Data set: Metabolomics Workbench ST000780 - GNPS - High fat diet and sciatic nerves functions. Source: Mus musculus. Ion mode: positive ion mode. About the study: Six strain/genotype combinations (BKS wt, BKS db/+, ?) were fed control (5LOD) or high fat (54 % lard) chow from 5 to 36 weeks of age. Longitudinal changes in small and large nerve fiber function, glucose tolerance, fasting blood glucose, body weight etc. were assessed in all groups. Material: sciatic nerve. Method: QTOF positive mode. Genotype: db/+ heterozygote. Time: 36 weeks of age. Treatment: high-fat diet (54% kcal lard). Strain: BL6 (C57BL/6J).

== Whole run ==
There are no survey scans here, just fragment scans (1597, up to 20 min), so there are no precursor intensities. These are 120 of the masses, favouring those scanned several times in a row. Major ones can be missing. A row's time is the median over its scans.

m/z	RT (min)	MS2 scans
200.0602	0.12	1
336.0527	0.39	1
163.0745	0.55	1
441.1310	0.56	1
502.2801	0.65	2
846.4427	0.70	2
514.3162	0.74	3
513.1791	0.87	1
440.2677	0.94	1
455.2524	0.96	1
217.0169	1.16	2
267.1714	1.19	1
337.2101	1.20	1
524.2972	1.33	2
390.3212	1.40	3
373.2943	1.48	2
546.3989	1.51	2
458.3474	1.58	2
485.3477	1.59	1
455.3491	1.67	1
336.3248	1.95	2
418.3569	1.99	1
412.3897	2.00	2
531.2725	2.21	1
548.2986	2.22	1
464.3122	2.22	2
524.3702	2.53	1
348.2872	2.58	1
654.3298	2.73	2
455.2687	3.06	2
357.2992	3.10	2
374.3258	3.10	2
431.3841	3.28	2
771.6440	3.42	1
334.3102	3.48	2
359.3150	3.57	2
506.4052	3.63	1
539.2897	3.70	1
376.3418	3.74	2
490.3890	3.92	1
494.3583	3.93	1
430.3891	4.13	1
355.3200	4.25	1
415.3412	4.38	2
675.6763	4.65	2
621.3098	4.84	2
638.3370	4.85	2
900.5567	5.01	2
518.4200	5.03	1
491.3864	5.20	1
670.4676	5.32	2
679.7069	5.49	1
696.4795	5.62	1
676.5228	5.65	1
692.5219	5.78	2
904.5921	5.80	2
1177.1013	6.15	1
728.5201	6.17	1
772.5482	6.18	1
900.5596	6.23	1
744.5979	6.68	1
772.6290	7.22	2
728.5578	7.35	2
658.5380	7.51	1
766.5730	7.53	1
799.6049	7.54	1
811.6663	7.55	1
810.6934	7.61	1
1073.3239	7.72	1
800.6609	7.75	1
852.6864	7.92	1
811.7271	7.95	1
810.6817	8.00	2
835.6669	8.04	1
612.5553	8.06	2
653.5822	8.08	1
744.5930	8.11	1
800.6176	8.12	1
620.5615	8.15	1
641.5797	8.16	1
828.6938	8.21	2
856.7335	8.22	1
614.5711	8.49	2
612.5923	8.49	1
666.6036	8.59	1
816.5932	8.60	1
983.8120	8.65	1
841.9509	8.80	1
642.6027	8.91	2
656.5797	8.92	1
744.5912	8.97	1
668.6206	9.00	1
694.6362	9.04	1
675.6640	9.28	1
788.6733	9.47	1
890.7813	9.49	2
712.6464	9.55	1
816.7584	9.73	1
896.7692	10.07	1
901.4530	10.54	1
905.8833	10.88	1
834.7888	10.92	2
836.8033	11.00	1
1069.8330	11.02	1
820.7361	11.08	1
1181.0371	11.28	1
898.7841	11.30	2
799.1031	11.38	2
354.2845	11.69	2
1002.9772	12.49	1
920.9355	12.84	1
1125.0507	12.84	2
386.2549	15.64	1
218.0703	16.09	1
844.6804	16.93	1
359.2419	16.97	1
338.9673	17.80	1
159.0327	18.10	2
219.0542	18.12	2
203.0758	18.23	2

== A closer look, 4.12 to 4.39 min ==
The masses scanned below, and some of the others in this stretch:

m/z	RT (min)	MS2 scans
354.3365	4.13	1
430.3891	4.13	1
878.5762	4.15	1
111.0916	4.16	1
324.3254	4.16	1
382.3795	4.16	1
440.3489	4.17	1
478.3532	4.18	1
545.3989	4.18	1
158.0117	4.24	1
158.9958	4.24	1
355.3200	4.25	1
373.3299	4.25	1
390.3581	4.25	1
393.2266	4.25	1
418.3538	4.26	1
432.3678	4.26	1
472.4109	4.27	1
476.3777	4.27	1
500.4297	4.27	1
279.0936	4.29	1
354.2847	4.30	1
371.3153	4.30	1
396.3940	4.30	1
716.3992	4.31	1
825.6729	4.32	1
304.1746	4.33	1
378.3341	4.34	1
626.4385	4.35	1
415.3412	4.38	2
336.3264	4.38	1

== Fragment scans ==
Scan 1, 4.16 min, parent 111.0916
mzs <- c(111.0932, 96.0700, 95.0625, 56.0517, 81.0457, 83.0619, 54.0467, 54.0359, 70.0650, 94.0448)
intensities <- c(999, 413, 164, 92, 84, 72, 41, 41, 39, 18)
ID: Ion formula C6H11N2+; adduct and structure open.

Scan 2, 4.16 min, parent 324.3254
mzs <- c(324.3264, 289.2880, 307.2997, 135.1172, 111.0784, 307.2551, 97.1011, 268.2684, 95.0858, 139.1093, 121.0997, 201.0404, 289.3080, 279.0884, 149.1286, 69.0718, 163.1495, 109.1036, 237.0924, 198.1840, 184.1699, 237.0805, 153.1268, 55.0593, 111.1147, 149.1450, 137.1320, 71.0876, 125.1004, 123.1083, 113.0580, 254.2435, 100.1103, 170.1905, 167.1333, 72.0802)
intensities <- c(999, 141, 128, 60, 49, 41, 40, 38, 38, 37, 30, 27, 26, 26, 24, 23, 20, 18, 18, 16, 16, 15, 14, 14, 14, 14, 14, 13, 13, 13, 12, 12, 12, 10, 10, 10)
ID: Probably FA 21:1 amide, C21H41NO, as [M+H]+. Confidence 0.76.
Peak formulas, by exact mass: 72.0802 C4H10N+ | 95.0858 C7H11+ | 97.1011 C7H13+ | 135.1172 C10H15+ | 137.1320 C10H17+ | 153.1268 C10H17O+ | 163.1495 C12H19+ | 170.1905 C11H24N+ | 184.1699 C11H22NO+ | 289.2880 C21H37+ loss of H2O + NH3 | 307.2997 C21H39O+ loss of NH3 | 324.3264 C21H42NO+ precursor

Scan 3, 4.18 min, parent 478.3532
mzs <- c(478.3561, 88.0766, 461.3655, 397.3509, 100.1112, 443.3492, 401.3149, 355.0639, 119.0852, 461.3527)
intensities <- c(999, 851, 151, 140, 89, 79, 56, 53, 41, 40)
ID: Ion formula probably C28H48NO5+. This scan alone may not settle the call. Confidence 0.65.
Peak formulas, by exact mass: 88.0766 C4H10NO+ | 119.0852 C9H11+ | 478.3561 C28H48NO5+ precursor

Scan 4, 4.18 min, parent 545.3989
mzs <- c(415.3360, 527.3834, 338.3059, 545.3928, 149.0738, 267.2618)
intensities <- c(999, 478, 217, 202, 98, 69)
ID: Ion C29H57N2O5S+, likely [M+H]+ of C29H56N2O5S; structure open. Confidence 0.94.
Peak formulas, by exact mass: 149.0738 C5H13N2OS+ | 338.3059 C21H40NO2+ | 415.3360 C23H47N2O2S+
Structure candidates for C29H56N2O5S [M+H]+, most likely first: CCCCCCCCCCCCCCCCCC(=O)SCCNC(=O)CCNC(=O)C(O)C(C)(C)CO (in silico), p=17% | something else, p=83%

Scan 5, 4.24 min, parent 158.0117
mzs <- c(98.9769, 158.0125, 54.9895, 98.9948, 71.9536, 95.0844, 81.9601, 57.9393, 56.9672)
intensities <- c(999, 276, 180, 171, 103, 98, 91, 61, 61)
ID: Reads as inorganic or metal-containing ion. Confidence 0.80.

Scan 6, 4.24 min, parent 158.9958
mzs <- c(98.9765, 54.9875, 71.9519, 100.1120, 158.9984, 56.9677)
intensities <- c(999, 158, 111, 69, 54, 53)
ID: Reads as inorganic or metal-containing ion. Confidence 0.80.

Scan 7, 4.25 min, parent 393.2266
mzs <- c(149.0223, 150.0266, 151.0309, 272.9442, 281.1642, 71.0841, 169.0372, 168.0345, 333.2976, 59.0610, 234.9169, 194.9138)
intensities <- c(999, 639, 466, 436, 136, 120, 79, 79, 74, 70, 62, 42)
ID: Ion formula probably C22H33O6+. This spectrum alone may not be enough to confirm it.

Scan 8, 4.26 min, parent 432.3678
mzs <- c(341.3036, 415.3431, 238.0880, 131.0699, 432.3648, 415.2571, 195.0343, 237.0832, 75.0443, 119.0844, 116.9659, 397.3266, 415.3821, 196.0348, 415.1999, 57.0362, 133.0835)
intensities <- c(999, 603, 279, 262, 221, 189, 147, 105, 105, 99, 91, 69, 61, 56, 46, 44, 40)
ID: Ion formula probably C24H50NO5+. This scan alone may not settle the call.

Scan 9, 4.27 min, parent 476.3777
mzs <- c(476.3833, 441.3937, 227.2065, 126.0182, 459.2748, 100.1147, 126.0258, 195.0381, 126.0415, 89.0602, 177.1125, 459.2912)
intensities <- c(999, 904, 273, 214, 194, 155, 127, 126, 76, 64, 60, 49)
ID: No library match. No formula scored well. Low-mass fragments fit 126.0182 C5H4NO3+, 89.0602 C4H9O2+.

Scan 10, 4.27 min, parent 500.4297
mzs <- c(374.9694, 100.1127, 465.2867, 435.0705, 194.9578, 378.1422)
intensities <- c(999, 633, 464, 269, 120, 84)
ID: Ion formula probably C29H58NO5+. This scan alone may not settle the call.

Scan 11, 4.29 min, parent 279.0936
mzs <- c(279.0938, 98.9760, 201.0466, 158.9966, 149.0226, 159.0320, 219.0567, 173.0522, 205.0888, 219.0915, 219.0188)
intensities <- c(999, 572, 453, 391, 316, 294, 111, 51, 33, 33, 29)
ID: Ion formula C18H16OP+; adduct and structure open. Some main peaks are unassigned, so the spectrum may be mixed.

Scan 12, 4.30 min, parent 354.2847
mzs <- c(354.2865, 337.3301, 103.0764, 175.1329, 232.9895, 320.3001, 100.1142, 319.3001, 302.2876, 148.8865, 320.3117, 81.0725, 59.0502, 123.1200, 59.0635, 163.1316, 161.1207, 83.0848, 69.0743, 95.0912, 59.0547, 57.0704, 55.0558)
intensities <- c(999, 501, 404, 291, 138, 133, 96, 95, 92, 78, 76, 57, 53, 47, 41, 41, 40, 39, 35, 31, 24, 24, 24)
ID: Ion formula probably C17H40NO6+. This scan alone may not settle the call.

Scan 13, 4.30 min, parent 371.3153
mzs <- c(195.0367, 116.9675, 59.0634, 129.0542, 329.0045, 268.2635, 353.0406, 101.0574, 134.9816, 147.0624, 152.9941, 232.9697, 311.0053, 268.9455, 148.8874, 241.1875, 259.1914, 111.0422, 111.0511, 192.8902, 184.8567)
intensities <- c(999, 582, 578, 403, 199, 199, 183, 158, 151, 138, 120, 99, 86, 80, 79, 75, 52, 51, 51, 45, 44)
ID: Ion formula probably C22H43O4+. This scan alone may not settle the call.

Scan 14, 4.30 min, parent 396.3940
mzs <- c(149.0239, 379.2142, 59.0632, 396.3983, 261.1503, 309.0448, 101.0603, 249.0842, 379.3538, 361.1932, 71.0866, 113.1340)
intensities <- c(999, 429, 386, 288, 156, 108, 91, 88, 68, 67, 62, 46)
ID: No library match. No formula scored well. Low-mass fragments fit 101.0603 C5H9O2+, 71.0866 C5H11+.

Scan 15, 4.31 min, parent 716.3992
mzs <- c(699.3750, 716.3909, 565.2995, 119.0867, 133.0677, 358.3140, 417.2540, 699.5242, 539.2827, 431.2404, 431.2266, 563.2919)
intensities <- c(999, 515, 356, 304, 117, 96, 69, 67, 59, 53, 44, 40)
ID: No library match. Candidate ion formulas, none certain: C31H62N3O13S+ 0.10. Mass differences fit NH3 to 699.3750. Low-mass fragments fit 119.0867 C9H11+.

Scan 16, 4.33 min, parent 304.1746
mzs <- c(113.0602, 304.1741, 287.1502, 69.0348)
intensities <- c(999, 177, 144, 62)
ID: Ion formula C14H26NO6+; adduct and structure open. Confidence 1.00. Class: Carboxylic acids and derivatives.
Peak formulas, by exact mass: 113.0602 C6H9O2+ | 287.1502 C14H23O6+ loss of NH3 | 304.1741 C14H26NO6+ precursor

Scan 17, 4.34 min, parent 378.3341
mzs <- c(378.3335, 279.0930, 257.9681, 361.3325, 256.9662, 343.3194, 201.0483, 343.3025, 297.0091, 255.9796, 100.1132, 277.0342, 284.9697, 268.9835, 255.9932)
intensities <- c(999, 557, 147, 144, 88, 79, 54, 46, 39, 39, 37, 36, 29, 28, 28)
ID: Ion formula C22H45NNaO2+; adduct and structure open. This ion alone may not settle the call.

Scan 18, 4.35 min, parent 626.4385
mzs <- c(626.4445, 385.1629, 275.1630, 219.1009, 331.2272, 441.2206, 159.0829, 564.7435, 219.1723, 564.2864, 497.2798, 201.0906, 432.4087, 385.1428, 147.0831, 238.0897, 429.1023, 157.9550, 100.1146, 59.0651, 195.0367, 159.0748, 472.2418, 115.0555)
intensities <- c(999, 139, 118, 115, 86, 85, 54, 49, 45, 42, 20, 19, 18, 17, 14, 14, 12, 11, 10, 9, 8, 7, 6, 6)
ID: Ion formula probably C38H60NO6+. This scan alone may not settle the call.

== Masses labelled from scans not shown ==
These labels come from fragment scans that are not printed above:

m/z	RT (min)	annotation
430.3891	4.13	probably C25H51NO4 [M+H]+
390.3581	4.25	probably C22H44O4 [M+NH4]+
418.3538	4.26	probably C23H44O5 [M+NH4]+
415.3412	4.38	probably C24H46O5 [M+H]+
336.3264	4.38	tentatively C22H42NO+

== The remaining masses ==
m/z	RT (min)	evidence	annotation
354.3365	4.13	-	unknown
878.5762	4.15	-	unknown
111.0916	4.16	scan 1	probably C6H11N2+
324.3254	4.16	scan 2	likely FA 21:1 amide, C21H41NO [M+H]+, usually a lab contaminant
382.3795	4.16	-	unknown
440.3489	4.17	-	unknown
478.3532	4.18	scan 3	tentatively C28H48NO5+
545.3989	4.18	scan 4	probably C29H56N2O5S [M+H]+
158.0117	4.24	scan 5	probably an inorganic or metal-containing ion
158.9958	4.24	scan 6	probably an inorganic or metal-containing ion
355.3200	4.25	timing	probably [M+H-H2O]+ of the molecule that gives 390.3581 (C22H44O4)
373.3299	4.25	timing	probably [M+H]+ of the molecule that gives 390.3581 (C22H44O4)
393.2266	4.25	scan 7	tentatively C22H33O6+
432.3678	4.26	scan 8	tentatively C24H50NO5+
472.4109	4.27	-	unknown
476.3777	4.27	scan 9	unknown
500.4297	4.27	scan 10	tentatively C29H58NO5+
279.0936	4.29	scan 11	probably C18H16OP+ (the spectrum may be mixed)
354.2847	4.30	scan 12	tentatively C17H40NO6+
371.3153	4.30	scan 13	tentatively C22H43O4+
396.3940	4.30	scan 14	unknown
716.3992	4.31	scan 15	unknown
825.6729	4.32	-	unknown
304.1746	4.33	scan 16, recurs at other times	C14H26NO6+ (perhaps background, or a peak's tail)
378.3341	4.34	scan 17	probably C22H45NNaO2+
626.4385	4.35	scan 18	tentatively C38H60NO6+

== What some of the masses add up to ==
- At 4.25 min, 3 masses probably come from one molecule, C22H44O4: 390.3581 [M+NH4]+, 373.3299 [M+H]+ and 355.3200 [M+H-H2O]+.